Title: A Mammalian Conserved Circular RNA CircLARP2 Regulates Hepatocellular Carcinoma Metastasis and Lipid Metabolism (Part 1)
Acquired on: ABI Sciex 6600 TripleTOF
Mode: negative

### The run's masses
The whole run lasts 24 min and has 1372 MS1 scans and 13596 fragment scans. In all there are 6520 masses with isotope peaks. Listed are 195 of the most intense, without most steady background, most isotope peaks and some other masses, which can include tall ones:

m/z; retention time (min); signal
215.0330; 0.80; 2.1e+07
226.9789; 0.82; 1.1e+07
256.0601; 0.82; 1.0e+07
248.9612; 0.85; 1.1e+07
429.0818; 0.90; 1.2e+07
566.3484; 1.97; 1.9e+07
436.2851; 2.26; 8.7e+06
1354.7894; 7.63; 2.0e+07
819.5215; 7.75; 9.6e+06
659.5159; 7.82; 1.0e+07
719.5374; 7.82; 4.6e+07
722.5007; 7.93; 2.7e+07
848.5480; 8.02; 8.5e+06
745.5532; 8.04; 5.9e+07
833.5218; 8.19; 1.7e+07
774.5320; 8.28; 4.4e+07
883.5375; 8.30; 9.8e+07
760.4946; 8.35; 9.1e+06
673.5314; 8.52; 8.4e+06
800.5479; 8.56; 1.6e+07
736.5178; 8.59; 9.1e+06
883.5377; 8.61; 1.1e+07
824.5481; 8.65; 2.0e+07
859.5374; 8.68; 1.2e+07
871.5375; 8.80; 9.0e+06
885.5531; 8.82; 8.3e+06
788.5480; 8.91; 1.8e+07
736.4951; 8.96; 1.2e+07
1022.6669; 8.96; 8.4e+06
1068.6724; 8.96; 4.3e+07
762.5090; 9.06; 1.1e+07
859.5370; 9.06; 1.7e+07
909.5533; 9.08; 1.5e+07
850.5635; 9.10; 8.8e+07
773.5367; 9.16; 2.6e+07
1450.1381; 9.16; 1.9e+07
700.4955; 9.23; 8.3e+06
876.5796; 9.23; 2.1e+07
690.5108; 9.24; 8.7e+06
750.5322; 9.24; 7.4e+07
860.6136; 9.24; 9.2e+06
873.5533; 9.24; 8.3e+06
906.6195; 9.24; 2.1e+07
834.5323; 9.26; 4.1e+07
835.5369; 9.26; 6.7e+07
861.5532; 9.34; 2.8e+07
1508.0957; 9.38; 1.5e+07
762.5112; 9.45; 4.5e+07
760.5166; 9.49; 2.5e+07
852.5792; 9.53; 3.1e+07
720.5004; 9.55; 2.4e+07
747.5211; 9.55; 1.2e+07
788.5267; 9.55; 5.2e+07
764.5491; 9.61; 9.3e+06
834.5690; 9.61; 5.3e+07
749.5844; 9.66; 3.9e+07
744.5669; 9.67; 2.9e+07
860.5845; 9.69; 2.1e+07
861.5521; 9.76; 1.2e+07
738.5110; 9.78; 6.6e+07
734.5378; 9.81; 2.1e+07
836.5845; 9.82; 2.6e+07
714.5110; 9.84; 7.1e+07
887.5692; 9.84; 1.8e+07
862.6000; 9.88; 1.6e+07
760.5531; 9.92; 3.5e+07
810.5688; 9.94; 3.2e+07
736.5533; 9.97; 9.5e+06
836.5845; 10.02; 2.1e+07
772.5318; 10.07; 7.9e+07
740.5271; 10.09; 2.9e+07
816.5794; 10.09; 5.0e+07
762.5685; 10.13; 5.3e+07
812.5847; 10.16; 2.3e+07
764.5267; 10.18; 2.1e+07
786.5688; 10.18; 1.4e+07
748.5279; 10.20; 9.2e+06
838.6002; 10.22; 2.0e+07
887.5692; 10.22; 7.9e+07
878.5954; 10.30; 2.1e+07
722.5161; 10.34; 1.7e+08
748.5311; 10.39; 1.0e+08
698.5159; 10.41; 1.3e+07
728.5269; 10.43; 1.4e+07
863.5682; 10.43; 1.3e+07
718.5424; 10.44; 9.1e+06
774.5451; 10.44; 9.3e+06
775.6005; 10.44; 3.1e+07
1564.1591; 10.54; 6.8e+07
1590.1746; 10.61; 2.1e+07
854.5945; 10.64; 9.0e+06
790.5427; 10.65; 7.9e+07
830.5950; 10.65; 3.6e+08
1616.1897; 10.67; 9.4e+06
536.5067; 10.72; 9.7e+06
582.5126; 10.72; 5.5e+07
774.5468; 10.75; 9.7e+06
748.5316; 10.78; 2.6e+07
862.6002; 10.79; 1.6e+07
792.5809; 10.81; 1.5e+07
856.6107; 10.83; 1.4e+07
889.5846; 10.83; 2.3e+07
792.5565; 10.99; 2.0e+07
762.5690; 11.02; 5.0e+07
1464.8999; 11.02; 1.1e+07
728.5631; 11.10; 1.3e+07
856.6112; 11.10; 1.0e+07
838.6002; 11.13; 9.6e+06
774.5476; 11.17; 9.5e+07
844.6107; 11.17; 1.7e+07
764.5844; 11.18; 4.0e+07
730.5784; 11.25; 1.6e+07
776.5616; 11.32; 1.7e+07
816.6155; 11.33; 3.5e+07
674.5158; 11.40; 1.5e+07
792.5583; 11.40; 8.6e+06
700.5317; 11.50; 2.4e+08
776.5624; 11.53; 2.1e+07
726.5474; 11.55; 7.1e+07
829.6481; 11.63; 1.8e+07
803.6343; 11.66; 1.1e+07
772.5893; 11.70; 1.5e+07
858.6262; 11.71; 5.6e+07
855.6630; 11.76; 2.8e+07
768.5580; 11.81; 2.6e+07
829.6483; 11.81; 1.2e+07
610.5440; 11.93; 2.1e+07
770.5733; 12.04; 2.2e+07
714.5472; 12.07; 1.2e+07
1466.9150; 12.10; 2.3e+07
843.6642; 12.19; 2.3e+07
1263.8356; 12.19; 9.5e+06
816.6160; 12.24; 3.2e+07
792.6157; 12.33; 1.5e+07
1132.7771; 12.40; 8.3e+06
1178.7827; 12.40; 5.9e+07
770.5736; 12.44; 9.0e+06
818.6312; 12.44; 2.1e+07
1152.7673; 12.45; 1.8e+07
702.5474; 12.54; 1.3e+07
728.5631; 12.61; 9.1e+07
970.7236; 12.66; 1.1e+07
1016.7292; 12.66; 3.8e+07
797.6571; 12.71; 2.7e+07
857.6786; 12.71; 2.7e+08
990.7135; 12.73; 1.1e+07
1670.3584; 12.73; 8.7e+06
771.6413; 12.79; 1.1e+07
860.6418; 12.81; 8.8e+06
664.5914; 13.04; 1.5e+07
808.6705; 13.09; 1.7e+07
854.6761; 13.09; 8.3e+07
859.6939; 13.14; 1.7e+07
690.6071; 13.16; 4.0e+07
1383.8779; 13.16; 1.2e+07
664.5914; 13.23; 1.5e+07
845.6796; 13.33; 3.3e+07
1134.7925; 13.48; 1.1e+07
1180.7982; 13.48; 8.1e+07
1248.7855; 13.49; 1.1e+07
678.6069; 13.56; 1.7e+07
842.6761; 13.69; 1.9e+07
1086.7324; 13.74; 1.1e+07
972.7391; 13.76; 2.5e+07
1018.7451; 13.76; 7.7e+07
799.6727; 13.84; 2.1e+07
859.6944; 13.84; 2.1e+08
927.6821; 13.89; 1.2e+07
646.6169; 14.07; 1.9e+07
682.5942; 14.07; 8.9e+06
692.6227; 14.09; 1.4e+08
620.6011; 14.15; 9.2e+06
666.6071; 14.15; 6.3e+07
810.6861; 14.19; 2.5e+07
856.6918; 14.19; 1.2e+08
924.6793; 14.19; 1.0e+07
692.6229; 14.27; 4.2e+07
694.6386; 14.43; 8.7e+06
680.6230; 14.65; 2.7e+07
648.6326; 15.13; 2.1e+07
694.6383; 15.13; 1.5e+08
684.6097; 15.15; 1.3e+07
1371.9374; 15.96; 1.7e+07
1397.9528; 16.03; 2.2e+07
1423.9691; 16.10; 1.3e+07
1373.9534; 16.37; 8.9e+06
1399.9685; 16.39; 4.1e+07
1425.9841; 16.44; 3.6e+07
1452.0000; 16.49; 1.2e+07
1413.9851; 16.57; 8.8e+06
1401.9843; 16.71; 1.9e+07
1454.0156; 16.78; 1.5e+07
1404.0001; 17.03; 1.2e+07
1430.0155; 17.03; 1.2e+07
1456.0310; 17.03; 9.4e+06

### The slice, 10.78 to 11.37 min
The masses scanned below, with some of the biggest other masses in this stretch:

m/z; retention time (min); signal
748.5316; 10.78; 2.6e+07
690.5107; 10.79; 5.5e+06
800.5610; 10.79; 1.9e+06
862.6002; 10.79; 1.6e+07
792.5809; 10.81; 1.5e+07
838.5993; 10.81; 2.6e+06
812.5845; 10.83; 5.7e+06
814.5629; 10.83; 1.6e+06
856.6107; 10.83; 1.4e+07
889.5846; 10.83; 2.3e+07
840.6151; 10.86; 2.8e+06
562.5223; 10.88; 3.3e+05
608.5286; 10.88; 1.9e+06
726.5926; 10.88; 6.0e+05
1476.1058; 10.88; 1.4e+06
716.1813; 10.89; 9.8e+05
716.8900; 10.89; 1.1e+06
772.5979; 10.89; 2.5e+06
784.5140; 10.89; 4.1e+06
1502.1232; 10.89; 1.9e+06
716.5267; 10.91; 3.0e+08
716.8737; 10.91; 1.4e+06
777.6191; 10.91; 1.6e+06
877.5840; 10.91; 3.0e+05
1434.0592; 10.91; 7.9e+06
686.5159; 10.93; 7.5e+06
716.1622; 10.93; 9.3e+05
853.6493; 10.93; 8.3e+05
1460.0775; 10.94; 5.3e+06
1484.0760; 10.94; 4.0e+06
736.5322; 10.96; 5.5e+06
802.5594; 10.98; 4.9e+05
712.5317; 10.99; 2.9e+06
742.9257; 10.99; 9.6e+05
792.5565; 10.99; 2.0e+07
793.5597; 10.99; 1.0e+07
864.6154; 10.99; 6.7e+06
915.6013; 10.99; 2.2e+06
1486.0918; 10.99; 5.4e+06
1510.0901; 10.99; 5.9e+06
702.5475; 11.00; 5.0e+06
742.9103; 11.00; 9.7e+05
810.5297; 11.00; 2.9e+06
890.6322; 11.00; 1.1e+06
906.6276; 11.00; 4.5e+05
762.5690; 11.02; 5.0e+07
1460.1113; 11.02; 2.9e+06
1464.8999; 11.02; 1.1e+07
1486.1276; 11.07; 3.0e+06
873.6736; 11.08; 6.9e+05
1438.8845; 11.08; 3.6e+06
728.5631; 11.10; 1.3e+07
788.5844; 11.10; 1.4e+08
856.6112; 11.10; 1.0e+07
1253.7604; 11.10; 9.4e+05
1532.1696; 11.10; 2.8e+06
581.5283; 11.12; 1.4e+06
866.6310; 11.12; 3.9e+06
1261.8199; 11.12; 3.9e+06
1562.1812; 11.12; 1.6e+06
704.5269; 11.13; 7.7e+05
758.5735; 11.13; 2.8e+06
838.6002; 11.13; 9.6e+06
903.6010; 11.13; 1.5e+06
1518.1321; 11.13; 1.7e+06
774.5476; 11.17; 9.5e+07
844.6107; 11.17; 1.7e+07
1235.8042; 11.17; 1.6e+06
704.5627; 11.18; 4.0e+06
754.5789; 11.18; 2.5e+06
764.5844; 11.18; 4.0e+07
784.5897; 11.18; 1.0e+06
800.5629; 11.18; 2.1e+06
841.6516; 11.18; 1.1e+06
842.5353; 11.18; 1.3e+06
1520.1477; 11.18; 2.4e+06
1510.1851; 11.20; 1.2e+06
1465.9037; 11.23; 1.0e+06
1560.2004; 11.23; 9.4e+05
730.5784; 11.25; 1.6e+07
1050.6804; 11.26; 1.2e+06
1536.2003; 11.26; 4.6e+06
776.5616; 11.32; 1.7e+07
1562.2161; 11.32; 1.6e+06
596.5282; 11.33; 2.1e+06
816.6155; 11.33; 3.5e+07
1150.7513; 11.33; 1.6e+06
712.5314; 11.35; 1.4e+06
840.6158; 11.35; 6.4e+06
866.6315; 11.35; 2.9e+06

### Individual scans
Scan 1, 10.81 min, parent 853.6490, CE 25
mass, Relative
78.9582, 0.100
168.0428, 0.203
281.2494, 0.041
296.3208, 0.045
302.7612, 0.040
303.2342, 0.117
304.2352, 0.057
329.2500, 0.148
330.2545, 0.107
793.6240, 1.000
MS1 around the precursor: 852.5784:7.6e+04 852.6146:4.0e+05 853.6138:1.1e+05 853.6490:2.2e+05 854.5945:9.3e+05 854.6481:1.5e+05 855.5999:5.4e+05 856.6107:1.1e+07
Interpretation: Probably SM 42:4;O2, C47H89N2O6P, as [M+HCOO]-.
Peak formulas, by exact mass: 793.6240 = C46H86N2O6P- loss of C2H4O2 | 329.2500 = C22H33O2- | 303.2342 = C20H31O2- | 281.2494 = C18H33O2- | 168.0428 = C4H11NO4P-

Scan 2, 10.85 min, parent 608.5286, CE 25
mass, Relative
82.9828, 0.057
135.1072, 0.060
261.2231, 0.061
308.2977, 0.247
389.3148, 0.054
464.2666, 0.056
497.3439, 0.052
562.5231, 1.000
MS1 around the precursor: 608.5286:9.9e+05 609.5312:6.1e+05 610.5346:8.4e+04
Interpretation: The ion is C37H70NO5-. Likely class: Fatty Acyls.
Peak formulas, by exact mass: 562.5231 = C36H68NO3- loss of CH2O2 | 308.2977 = C20H38NO- | 261.2231 = C18H29O-

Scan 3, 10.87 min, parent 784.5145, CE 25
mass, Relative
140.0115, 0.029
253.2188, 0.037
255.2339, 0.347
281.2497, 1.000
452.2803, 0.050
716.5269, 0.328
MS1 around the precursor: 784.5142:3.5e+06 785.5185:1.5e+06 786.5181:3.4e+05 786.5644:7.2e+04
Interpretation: A weak lead: PE 34:1, C39H76NO8P, [M-H+HCOONa]-. This ion alone may not settle the call.
Peak formulas, by exact mass: 716.5269 = C39H75NO8P- loss of CHNaO2 | 452.2803 = C21H43NO7P- | 281.2497 = C18H33O2- | 255.2339 = C16H31O2-

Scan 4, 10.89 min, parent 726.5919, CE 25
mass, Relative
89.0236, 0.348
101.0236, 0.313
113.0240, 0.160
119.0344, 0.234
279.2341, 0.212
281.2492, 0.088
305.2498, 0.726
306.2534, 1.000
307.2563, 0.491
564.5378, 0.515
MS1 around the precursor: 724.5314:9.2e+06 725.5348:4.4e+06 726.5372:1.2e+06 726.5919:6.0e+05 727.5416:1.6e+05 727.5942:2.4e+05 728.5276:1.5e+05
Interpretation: The ion is C42H80NO8-. The spectrum may be mixed.

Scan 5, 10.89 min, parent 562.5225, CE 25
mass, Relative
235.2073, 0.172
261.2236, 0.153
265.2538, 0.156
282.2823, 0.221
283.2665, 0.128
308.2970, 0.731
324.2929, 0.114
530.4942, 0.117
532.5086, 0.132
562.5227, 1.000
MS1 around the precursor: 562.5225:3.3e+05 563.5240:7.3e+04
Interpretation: Appears at about the same time as scan 2, which has this ion among its fragments, so it may be a piece formed before the scan. From this scan alone: A weak lead: Cer 36:2;O2, C36H69NO3, [M-H]-.
Peak formulas, by exact mass: 562.5227 = C36H68NO3- (precursor) | 308.2970 = C20H38NO- | 265.2538 = C18H33O- | 261.2236 = C18H29O- | 235.2073 = C16H27O-

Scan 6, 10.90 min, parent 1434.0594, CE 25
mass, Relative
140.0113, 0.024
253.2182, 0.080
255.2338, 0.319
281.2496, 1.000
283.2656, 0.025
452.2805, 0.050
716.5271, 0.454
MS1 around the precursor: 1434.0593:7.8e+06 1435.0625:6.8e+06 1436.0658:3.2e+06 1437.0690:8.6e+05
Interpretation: Comes out with scan 3, and the two masses fit one molecule, C39H76NO8P, as [M-H+HCOONa]- there and [2M-H]- here. The ion is then C78H151N2O16P2-.
Peak formulas, by exact mass: 452.2805 = C21H43NO7P- | 281.2496 = C18H33O2- | 255.2338 = C16H31O2- | 253.2182 = C16H29O2-

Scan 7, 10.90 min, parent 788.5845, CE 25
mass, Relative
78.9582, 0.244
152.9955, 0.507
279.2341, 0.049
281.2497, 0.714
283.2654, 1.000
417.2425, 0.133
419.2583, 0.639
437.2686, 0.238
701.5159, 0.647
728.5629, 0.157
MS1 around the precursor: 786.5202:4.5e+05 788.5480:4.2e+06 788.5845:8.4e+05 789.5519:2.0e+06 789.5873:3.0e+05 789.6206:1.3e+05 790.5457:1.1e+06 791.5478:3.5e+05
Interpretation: Ion formula probably C43H83NO9P-. Likely class: Glycerophospholipids. The spectrum may be mixed.
Peak formulas, by exact mass: 728.5629 = C41H79NO7P- loss of C2H4O2 | 701.5159 = C39H74O8P- loss of C4H9NO | 437.2686 = C21H42O7P- | 419.2583 = C21H40O6P- | 417.2425 = C21H38O6P- | 283.2654 = C18H35O2- | 281.2497 = C18H33O2- | 279.2341 = C18H31O2- | 152.9955 = C3H6O5P-

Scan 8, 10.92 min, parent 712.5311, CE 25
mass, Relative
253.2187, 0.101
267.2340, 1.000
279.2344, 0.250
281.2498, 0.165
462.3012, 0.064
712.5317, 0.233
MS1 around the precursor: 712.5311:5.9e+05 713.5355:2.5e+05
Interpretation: Ion formula probably C40H75NO7P-.
Peak formulas, by exact mass: 712.5317 = C40H75NO7P- (precursor) | 462.3012 = C23H45NO6P- | 281.2498 = C18H33O2- | 279.2344 = C18H31O2- | 267.2340 = C17H31O2- | 253.2187 = C16H29O2-

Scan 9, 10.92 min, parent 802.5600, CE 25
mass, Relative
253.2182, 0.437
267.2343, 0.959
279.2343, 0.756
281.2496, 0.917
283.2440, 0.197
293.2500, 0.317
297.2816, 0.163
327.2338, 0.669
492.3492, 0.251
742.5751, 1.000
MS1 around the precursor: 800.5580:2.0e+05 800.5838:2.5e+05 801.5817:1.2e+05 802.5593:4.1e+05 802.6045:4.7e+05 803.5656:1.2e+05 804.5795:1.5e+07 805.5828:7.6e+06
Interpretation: The ion is C43H81NO10P-. Likely class: Glycerophospholipids. The spectrum may be mixed.
Peak formulas, by exact mass: 327.2338 = C22H31O2- | 297.2816 = C19H37O2- | 293.2500 = C19H33O2- | 283.2440 = C21H31- | 281.2496 = C18H33O2- | 279.2343 = C18H31O2- | 267.2343 = C17H31O2- | 253.2182 = C16H29O2-

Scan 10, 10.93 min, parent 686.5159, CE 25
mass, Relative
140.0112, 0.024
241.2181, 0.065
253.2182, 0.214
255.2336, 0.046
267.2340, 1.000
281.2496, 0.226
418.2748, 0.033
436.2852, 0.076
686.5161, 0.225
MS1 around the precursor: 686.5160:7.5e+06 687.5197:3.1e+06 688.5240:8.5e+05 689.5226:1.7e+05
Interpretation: The ion is C38H73NO7P-.
Peak formulas, by exact mass: 686.5161 = C38H73NO7P- (precursor) | 436.2852 = C21H43NO6P- | 281.2496 = C18H33O2- | 267.2340 = C17H31O2- | 255.2336 = C16H31O2- | 253.2182 = C16H29O2- | 241.2181 = C15H29O2-

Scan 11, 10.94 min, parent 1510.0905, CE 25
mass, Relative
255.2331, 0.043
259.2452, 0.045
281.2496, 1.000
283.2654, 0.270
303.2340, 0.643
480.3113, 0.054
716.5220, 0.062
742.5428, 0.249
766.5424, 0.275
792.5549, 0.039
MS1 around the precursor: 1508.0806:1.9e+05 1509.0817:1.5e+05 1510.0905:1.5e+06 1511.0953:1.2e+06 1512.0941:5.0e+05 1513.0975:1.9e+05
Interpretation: Ion formula probably C84H155N2O16P2-. This ion alone may not settle the call.
Peak formulas, by exact mass: 480.3113 = C23H47NO7P- | 303.2340 = C20H31O2- | 283.2654 = C18H35O2- | 281.2496 = C18H33O2- | 255.2331 = C16H31O2-

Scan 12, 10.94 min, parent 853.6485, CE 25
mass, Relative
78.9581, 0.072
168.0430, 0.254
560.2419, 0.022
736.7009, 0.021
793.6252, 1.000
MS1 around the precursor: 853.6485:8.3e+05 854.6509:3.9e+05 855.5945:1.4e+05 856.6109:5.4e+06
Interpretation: Probably SM 42:4;O2, C47H89N2O6P, as [M+HCOO]-.
Peak formulas, by exact mass: 793.6252 = C46H86N2O6P- loss of C2H4O2 | 168.0430 = C4H11NO4P-

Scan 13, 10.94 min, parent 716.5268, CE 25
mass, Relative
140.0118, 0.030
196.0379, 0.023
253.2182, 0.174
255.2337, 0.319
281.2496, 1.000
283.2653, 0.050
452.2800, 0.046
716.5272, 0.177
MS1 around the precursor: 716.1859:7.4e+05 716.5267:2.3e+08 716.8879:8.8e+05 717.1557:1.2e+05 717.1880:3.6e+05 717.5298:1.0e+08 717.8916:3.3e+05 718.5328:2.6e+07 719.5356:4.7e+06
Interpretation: Appears at about the same time as scan 3, and the two masses fit one molecule, C39H76NO8P, as [M-H+HCOONa]- there and [M-H]- here. The fragments point to phosphatidylethanolamine: PE 16:0_18:1, C39H76NO8P, [M-H]-.
Peak formulas, by exact mass: 716.5272 = C39H75NO8P- (precursor) | 452.2800 = C21H43NO7P- | 283.2653 = C18H35O2- | 281.2496 = C18H33O2- | 255.2337 = C16H31O2- | 253.2182 = C16H29O2-

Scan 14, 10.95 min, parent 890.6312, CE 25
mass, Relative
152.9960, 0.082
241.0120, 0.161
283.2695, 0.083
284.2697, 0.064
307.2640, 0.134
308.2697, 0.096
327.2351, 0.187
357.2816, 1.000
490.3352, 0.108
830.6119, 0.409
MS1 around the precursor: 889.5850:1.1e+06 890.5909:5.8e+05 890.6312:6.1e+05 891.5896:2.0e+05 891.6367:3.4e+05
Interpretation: [M+HCOO]- of PC O-42:7, C50H88NO7P.
Peak formulas, by exact mass: 830.6119 = C49H85NO7P- loss of C2H4O2 | 357.2816 = C24H37O2- | 241.0120 = C6H10O8P- | 152.9960 = C3H6O5P-

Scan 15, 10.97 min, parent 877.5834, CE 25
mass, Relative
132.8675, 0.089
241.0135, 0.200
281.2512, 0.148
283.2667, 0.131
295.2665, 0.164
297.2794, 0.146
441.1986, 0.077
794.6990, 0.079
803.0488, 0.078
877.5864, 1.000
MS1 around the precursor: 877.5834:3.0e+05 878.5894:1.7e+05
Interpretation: Fragments are those of a phosphatidylinositol. Mass fits PI 37:1, C46H87O13P, as [M-H]-.
Peak formulas, by exact mass: 877.5864 = C46H86O13P- (precursor) | 241.0135 = C6H10O8P-

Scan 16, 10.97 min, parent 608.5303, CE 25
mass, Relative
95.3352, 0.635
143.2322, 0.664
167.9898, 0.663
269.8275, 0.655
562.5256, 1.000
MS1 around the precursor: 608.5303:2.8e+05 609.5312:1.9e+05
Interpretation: Appears at about the same time as scan 5, and together they fit one molecule, C36H69NO3, as [M-H]- there and [M+HCOO]- here. So this ion is probably C37H70NO5-.

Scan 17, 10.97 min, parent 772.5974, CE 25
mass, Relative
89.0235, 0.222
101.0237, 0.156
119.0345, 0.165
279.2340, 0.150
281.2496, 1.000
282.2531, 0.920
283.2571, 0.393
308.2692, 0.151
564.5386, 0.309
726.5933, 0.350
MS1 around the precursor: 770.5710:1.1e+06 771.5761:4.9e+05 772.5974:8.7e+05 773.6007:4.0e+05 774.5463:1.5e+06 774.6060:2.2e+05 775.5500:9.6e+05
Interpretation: The ion is C43H82NO10-.

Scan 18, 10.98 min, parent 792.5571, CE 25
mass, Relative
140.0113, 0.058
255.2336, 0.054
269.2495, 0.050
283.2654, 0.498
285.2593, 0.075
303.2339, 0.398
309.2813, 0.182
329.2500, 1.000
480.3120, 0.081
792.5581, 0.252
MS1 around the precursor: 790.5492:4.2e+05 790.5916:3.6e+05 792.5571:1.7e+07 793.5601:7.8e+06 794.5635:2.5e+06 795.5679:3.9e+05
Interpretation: PE 40:5, C45H80NO8P, [M-H]-; phosphatidylethanolamine by its class-specific fragments.
Peak formulas, by exact mass: 792.5581 = C45H79NO8P- (precursor) | 480.3120 = C23H47NO7P- | 329.2500 = C22H33O2- | 309.2813 = C20H37O2- | 303.2339 = C20H31O2- | 285.2593 = C21H33- | 283.2654 = C18H35O2- | 269.2495 = C17H33O2- | 255.2336 = C16H31O2- | 140.0113 = C2H7NO4P-

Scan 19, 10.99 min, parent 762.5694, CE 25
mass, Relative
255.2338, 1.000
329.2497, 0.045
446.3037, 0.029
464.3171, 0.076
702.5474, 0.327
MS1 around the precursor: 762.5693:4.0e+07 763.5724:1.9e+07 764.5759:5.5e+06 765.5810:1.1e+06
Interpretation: Likely formula C40H80NO7P ([M+HCOO]-, ion C41H81NO9P-). Likely class: Glycerophospholipids.
Peak formulas, by exact mass: 702.5474 = C39H77NO7P- loss of C2H4O2 | 464.3171 = C23H47NO6P- | 329.2497 = C22H33O2- | 255.2338 = C16H31O2-

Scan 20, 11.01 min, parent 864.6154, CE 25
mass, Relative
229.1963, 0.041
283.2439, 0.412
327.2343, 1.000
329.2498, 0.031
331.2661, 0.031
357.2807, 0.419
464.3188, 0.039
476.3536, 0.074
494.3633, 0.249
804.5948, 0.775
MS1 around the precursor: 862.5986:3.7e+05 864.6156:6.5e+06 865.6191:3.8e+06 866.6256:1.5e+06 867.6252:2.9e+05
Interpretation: Probably PC O-40:6, C48H86NO7P, as [M+HCOO]-.
Peak formulas, by exact mass: 804.5948 = C47H83NO7P- loss of C2H4O2 | 494.3633 = C25H53NO6P- | 476.3536 = C25H51NO5P- | 357.2807 = C24H37O2- | 327.2343 = C22H31O2- | 283.2439 = C21H31- | 229.1963 = C17H25-

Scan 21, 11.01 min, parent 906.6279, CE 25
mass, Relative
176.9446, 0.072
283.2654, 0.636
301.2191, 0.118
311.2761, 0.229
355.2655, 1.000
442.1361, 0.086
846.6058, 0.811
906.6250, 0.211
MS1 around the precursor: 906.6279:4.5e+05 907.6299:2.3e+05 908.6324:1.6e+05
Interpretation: Level 3: PC 18:0_24:6 | C50H88NO8P | [M+HCOO]-.
Peak formulas, by exact mass: 906.6250 = C51H89NO10P- (precursor) | 846.6058 = C49H85NO8P- loss of C2H4O2 | 355.2655 = C24H35O2- | 311.2761 = C23H35- | 301.2191 = C20H29O2- | 283.2654 = C18H35O2-

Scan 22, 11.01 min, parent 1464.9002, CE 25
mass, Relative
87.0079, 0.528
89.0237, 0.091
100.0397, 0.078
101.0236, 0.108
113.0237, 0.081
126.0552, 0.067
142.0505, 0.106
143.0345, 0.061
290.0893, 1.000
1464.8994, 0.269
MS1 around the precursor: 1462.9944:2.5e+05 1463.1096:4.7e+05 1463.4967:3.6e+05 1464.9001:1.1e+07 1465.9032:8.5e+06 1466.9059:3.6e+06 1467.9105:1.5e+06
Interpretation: Likely formula C73H131N3O26 ([M-H]-, ion C73H130N3O26-).
Peak formulas, by exact mass: 1464.8994 = C73H130N3O26- (precursor) | 290.0893 = C11H16NO8- | 142.0505 = C6H8NO3-

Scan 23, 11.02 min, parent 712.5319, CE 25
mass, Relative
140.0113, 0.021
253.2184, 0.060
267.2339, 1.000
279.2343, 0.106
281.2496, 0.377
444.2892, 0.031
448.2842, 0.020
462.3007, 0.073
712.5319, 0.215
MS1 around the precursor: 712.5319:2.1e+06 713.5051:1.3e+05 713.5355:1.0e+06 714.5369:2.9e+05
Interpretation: Ion formula probably C40H75NO7P-.
Peak formulas, by exact mass: 712.5319 = C40H75NO7P- (precursor) | 462.3007 = C23H45NO6P- | 281.2496 = C18H33O2- | 279.2343 = C18H31O2- | 267.2339 = C17H31O2- | 253.2184 = C16H29O2-

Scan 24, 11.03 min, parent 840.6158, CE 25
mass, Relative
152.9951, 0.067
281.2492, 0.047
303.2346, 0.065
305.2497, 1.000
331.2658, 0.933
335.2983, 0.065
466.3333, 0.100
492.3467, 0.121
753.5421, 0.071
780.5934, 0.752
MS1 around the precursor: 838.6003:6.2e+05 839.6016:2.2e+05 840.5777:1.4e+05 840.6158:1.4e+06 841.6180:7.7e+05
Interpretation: Likely formula C46H86NO7P ([M+HCOO]-, ion C47H87NO9P-).
Peak formulas, by exact mass: 780.5934 = C45H83NO7P- loss of C2H4O2 | 492.3467 = C25H51NO6P- | 331.2658 = C22H35O2- | 305.2497 = C20H33O2- | 303.2346 = C20H31O2- | 281.2492 = C18H33O2-

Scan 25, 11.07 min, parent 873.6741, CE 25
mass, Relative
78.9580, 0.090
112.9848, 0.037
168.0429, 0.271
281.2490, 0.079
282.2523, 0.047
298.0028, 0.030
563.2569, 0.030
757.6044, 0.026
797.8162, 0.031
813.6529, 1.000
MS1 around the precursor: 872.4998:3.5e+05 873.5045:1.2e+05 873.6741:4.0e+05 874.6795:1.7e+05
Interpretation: Probably SM 42:2;O3, C47H93N2O7P, as [M+HCOO]-.
Peak formulas, by exact mass: 813.6529 = C46H90N2O7P- loss of C2H4O2 | 281.2490 = C18H33O2- | 168.0429 = C4H11NO4P-

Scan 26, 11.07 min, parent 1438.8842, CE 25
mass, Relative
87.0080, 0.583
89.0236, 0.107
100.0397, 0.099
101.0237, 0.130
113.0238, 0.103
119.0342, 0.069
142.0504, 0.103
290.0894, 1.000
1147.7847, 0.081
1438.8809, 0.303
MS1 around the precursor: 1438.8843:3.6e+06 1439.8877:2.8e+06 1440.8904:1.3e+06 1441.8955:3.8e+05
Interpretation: Tentatively GM2 d20:1/20:0, CCCCCCCCCCCCCCCC=CC(O)C(COC1OC(CO)C(OC2OC(CO)C(OC3OC(CO)C(O)C(O)C3NC(C)=O)C(OC3(C(=O)O)CC(O)C(NC(C)=O)C(C(O)C(O)CO)O3)C2O)C(O)C1O)NC(=O)CCCCCCCCCCCCCCCCCCC or a related isomer (C71H129N3O26, [M-H]-).
Peak formulas, by exact mass: 1438.8809 = C71H128N3O26- (precursor) | 290.0894 = C11H16NO8- | 113.0238 = C3H3N3O2-•

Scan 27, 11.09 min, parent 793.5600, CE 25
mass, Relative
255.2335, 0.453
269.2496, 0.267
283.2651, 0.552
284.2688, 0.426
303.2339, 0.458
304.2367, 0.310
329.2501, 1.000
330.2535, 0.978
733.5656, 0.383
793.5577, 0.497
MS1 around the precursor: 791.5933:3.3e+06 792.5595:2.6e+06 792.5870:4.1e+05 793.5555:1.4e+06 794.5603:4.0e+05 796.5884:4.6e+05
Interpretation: The ion is C45H79NO8P-. What was isolated is the M+1 isotope of that ion.

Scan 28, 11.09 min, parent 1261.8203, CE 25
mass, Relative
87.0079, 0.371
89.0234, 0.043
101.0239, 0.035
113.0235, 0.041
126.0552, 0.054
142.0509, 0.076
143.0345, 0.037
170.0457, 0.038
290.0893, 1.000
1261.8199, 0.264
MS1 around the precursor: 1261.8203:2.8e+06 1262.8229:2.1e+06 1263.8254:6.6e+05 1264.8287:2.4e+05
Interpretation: Likely formula C65H118N2O21 ([M-H]-, ion C65H117N2O21-). Likely class: Sphingolipids.
Chance of each structure for C65H118N2O21 [M-H]-: GM3 d18:1/24:1, CCCCCCCCC=CCCCCCCCCCCCCCC(=O)NC(COC1OC(CO)C(OC2OC(CO)C(O)C(OC3(C(=O)O)CC(O)C(NC(C)=O)C(C(O)C(O)CO)O3)C2O)C(O)C1O)C(O)C=CCCCCCCCCCCCCC 18% | GM3 d20:1/22:1, CCCCCCCCC=CCCCCCCCCCCCC(=O)NC(COC1OC(CO)C(OC2OC(CO)C(O)C(OC3(C(=O)O)CC(O)C(NC(C)=O)C(C(O)C(O)CO)O3)C2O)C(O)C1O)C(O)C=CCCCCCCCCCCCCCCC 12% | CCCCCCC=CCCCCCCCCCC(=O)NC(COC1OC(CO)C(OC2OC(CO)C(O)C(OC3(C(=O)O)CC(O)C(NC(C)=O)C(C(O)C(O)CO)O3)C2O)C(O)C1O)C(O)C=CCCCCCCCCCCCCCCCCCCC 4% | other 66%
Peak formulas, by exact mass: 1261.8199 = C65H117N2O21- (precursor) | 290.0893 = C11H16NO8- | 142.0509 = C6H8NO3-

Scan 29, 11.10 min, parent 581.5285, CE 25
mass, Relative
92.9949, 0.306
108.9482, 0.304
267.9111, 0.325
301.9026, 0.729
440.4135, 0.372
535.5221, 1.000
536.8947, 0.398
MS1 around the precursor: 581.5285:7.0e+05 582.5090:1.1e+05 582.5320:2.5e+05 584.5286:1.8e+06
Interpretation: Ion formula probably C35H69N2O4-. Much of the strong signal is not assigned to this ion.

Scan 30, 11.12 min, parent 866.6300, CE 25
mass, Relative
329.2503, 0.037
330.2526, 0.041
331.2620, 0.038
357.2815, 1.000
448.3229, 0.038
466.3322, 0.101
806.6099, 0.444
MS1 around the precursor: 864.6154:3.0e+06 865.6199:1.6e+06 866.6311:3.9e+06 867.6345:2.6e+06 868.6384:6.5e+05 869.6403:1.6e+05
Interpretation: A weak lead: PC O-40:5, C48H88NO7P, [M+HCOO]-.
Peak formulas, by exact mass: 806.6099 = C47H85NO7P- loss of C2H4O2 | 466.3322 = C23H49NO6P- | 357.2815 = C24H37O2-

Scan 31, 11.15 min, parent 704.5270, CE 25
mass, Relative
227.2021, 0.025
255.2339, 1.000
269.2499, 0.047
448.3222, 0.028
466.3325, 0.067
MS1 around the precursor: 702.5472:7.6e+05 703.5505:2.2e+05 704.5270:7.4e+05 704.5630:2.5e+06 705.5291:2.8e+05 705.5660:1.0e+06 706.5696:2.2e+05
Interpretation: Likely formula C38H76NO8P ([M-H]-, ion C38H75NO8P-). Likely class: Glycerophospholipids. The spectrum may be mixed.
Peak formulas, by exact mass: 466.3325 = C23H49NO6P- | 269.2499 = C17H33O2- | 255.2339 = C16H31O2-

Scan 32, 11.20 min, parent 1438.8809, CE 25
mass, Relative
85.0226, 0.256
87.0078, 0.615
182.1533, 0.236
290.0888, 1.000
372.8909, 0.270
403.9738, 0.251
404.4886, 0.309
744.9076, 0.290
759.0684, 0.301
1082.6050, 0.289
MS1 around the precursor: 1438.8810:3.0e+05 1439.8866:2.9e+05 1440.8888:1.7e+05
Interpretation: Likely formula C71H129N3O26 ([M-H]-, ion C71H128N3O26-). This scan alone may not settle the call.
Chance of each structure for C71H129N3O26 [M-H]-: GM2 d18:1/22:0, CCCCCCCCCCCCCC=CC(O)C(COC1OC(CO)C(OC2OC(CO)C(OC3OC(CO)C(O)C(O)C3NC(C)=O)C(OC3(C(=O)O)CC(O)C(NC(C)=O)C(C(O)C(O)CO)O3)C2O)C(O)C1O)NC(=O)CCCCCCCCCCCCCCCCCCCCC 26% | GM2 d20:1/20:0, CCCCCCCCCCCCCCCC=CC(O)C(COC1OC(CO)C(OC2OC(CO)C(OC3OC(CO)C(O)C(O)C3NC(C)=O)C(OC3(C(=O)O)CC(O)C(NC(C)=O)C(C(O)C(O)CO)O3)C2O)C(O)C1O)NC(=O)CCCCCCCCCCCCCCCCCCC 7% | other 67%
Peak formulas, by exact mass: 1082.6050 = C51H90N2O22-• | 290.0888 = C11H16NO8-

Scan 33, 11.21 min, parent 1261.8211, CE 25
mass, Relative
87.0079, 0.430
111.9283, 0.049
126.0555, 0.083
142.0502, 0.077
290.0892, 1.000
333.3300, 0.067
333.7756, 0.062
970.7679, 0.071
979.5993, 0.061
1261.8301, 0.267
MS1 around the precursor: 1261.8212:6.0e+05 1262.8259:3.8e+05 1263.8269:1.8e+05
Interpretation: Likely formula C65H118N2O21 ([M-H]-, ion C65H117N2O21-).
Chance of each structure for C65H118N2O21 [M-H]-: GM3 d18:1/24:1, CCCCCCCCC=CCCCCCCCCCCCCCC(=O)NC(COC1OC(CO)C(OC2OC(CO)C(O)C(OC3(C(=O)O)CC(O)C(NC(C)=O)C(C(O)C(O)CO)O3)C2O)C(O)C1O)C(O)C=CCCCCCCCCCCCCC 18% | GM3 d20:1/22:1, CCCCCCCCC=CCCCCCCCCCCCC(=O)NC(COC1OC(CO)C(OC2OC(CO)C(O)C(OC3(C(=O)O)CC(O)C(NC(C)=O)C(C(O)C(O)CO)O3)C2O)C(O)C1O)C(O)C=CCCCCCCCCCCCCCCC 12% | CCCCCCC=CCCCCCCCCCC(=O)NC(COC1OC(CO)C(OC2OC(CO)C(O)C(OC3(C(=O)O)CC(O)C(NC(C)=O)C(C(O)C(O)CO)O3)C2O)C(O)C1O)C(O)C=CCCCCCCCCCCCCCCCCCCC 4% | other 66%
Peak formulas, by exact mass: 1261.8301 = C65H117N2O21- (precursor) | 979.5993 = C48H87N2O18- | 290.0892 = C11H16NO8-

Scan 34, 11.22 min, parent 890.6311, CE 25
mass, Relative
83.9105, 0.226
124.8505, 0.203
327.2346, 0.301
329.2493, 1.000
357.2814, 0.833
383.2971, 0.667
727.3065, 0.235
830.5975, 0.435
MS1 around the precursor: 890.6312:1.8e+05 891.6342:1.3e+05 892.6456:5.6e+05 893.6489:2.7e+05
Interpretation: A weak lead: PC O-42:7, C50H88NO7P, [M+HCOO]-. This scan alone may not settle the call.
Peak formulas, by exact mass: 383.2971 = C26H39O2- | 357.2814 = C24H37O2- | 329.2493 = C22H33O2- | 327.2346 = C22H31O2-

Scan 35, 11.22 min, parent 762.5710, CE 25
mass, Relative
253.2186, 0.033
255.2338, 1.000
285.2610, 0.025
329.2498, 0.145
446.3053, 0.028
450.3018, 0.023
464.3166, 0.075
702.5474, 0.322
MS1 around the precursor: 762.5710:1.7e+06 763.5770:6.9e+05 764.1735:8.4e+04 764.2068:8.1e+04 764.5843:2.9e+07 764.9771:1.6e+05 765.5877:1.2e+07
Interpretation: Likely formula C40H80NO7P ([M+HCOO]-, ion C41H81NO9P-).
Peak formulas, by exact mass: 702.5474 = C39H77NO7P- loss of C2H4O2 | 464.3166 = C23H47NO6P- | 329.2498 = C22H33O2- | 255.2338 = C16H31O2-

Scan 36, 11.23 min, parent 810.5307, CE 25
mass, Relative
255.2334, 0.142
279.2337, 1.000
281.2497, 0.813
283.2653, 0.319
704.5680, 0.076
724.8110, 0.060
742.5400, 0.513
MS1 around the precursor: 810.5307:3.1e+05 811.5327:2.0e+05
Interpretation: Likely formula C43H76NO8P ([M+HCOO]-, ion C44H77NO10P-). This scan alone may not settle the call.
Peak formulas, by exact mass: 283.2653 = C18H35O2- | 281.2497 = C18H33O2- | 279.2337 = C18H31O2- | 255.2334 = C16H31O2-

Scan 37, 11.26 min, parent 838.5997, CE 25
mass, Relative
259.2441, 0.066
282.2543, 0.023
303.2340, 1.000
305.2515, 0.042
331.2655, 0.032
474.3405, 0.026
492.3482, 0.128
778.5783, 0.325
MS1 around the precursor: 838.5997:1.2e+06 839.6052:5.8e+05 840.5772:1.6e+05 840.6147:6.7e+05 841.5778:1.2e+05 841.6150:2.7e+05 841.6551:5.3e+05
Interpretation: Likely formula C46H84NO7P ([M+HCOO]-, ion C47H85NO9P-).
Peak formulas, by exact mass: 778.5783 = C45H81NO7P- loss of C2H4O2 | 492.3482 = C25H51NO6P- | 303.2340 = C20H31O2- | 259.2441 = C19H31-

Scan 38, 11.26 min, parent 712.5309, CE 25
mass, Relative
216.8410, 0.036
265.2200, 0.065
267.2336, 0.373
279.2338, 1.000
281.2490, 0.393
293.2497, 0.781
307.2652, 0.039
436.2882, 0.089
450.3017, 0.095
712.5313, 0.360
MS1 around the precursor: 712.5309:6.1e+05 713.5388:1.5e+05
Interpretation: Ion formula probably C40H75NO7P-.
Peak formulas, by exact mass: 712.5313 = C40H75NO7P- (precursor) | 450.3017 = C22H45NO6P- | 293.2497 = C19H33O2- | 281.2490 = C18H33O2- | 279.2338 = C18H31O2- | 267.2336 = C17H31O2-

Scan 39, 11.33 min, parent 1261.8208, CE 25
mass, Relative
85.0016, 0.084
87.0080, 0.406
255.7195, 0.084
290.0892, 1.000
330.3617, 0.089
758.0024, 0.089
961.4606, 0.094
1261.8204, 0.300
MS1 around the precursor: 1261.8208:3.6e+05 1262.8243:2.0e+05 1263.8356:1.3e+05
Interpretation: Tentatively GM3 d18:1/24:1, CCCCCCCCC=CCCCCCCCCCCCCCC(=O)NC(COC1OC(CO)C(OC2OC(CO)C(O)C(OC3(C(=O)O)CC(O)C(NC(C)=O)C(C(O)C(O)CO)O3)C2O)C(O)C1O)C(O)C=CCCCCCCCCCCCCC or a related isomer (C65H118N2O21, [M-H]-).
Peak formulas, by exact mass: 1261.8204 = C65H117N2O21- (precursor) | 290.0892 = C11H16NO8-

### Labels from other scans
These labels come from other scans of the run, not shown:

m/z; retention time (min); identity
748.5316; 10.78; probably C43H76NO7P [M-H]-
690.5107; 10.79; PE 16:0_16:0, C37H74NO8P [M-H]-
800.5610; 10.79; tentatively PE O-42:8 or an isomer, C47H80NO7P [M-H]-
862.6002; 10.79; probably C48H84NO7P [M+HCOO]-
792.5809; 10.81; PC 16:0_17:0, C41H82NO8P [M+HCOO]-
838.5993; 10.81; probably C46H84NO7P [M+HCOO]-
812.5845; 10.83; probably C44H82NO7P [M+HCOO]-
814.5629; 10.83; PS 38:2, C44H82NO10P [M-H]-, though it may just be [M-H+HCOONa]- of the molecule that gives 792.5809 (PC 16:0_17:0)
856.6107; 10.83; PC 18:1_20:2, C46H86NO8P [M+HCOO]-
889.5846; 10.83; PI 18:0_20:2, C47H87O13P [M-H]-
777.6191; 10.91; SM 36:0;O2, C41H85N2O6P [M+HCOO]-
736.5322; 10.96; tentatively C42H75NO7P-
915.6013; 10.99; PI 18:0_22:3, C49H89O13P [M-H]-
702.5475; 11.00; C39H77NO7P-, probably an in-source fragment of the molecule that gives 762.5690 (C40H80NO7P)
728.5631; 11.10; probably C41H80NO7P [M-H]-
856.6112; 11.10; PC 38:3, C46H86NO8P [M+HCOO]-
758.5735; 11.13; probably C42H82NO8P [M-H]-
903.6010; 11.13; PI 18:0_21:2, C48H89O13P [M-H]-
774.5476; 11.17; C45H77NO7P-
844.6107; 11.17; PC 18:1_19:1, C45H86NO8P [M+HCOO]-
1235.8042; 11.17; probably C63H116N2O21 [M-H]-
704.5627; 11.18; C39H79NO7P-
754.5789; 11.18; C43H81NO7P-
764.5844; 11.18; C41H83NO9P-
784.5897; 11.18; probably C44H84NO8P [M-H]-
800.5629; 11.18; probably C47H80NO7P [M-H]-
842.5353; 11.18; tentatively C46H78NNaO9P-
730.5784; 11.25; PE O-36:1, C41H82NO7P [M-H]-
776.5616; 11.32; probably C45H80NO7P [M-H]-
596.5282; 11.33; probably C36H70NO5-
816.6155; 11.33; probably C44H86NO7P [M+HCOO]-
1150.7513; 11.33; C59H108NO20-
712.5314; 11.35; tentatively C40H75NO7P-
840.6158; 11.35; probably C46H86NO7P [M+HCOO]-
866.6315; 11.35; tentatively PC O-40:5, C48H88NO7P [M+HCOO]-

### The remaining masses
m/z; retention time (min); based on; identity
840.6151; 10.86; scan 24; probably C46H86NO7P [M+HCOO]-
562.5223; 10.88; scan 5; tentatively Cer 36:2;O2, C36H69NO3 [M-H]-
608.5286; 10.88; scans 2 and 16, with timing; probably [M+HCOO]- of the molecule that gives 562.5223 (tentatively Cer 36:2;O2)
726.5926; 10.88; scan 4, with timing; C42H80NO8-, probably an in-source fragment of the molecule that gives 772.5979 (C43H82NO10-)
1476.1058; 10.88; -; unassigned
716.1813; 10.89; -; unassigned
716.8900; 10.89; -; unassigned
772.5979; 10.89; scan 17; probably C43H82NO10-
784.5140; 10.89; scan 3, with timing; probably [M-H+HCOONa]- of the molecule that gives 716.5267 (PE 16:0_18:1)
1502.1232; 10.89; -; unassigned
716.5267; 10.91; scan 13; PE 16:0_18:1, C39H76NO8P [M-H]-
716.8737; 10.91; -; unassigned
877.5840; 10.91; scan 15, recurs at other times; PI 37:1, C46H87O13P [M-H]- (perhaps background, or a peak's tail)
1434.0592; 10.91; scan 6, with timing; probably [2M-H]- of the molecule that gives 716.5267 (PE 16:0_18:1)
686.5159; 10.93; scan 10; C38H73NO7P-
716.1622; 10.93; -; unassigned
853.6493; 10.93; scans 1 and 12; likely SM 42:4;O2, C47H89N2O6P [M+HCOO]-
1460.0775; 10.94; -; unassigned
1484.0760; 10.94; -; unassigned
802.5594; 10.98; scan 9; C43H81NO10P- (the spectrum may be mixed)
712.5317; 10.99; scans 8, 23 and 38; tentatively C40H75NO7P-
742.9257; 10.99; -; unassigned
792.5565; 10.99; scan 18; PE 40:5, C45H80NO8P [M-H]-
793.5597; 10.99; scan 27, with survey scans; probably an isotope peak of 792.5565
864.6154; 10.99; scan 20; likely PC O-40:6, C48H86NO7P [M+HCOO]-
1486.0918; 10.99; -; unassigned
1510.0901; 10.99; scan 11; tentatively C84H155N2O16P2-
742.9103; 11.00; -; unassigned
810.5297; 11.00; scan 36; probably C43H76NO8P [M+HCOO]-
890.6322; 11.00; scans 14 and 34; PC O-42:7, C50H88NO7P [M+HCOO]-
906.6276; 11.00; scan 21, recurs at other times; PC 18:0_24:6, C50H88NO8P [M+HCOO]- (perhaps background, or a peak's tail)
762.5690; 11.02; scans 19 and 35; probably C40H80NO7P [M+HCOO]-
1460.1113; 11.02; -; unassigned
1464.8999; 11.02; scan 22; probably C73H131N3O26 [M-H]-
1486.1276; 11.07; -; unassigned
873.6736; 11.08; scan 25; likely SM 42:2;O3, C47H93N2O7P [M+HCOO]-
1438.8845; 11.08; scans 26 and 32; tentatively GM2 d20:1/20:0 or an isomer, C71H129N3O26 [M-H]-
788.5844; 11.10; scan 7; tentatively C43H83NO9P- (the spectrum may be mixed)
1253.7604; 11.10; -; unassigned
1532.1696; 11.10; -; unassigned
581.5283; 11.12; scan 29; tentatively C35H69N2O4- (the spectrum may be mixed)
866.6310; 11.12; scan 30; tentatively PC O-40:5, C48H88NO7P [M+HCOO]-
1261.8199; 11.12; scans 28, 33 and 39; tentatively GM3 d18:1/24:1 or an isomer, C65H118N2O21 [M-H]-
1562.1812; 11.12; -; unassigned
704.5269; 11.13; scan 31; probably C38H76NO8P [M-H]- (the spectrum may be mixed)
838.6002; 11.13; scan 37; probably C46H84NO7P [M+HCOO]-
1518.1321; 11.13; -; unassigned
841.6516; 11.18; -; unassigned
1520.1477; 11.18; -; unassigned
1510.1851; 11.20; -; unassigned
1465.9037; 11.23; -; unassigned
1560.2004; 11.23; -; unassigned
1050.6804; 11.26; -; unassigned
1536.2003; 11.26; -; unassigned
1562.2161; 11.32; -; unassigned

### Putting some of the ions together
- At 10.88 min, 2 masses probably come from one molecule, tentatively Cer 36:2;O2 (C36H69NO3): 562.5223 [M-H]- and 608.5286 [M+HCOO]-.
- At 10.91 min, 3 masses probably come from one molecule, PE 16:0_18:1 (C39H76NO8P): 716.5267 [M-H]-, 784.5140 [M-H+HCOONa]- and 1434.0592 [2M-H]-.
- At 11.02 min, 2 masses probably come from one molecule, C40H80NO7P: 762.5690 [M+HCOO]- and 702.5475 fragment.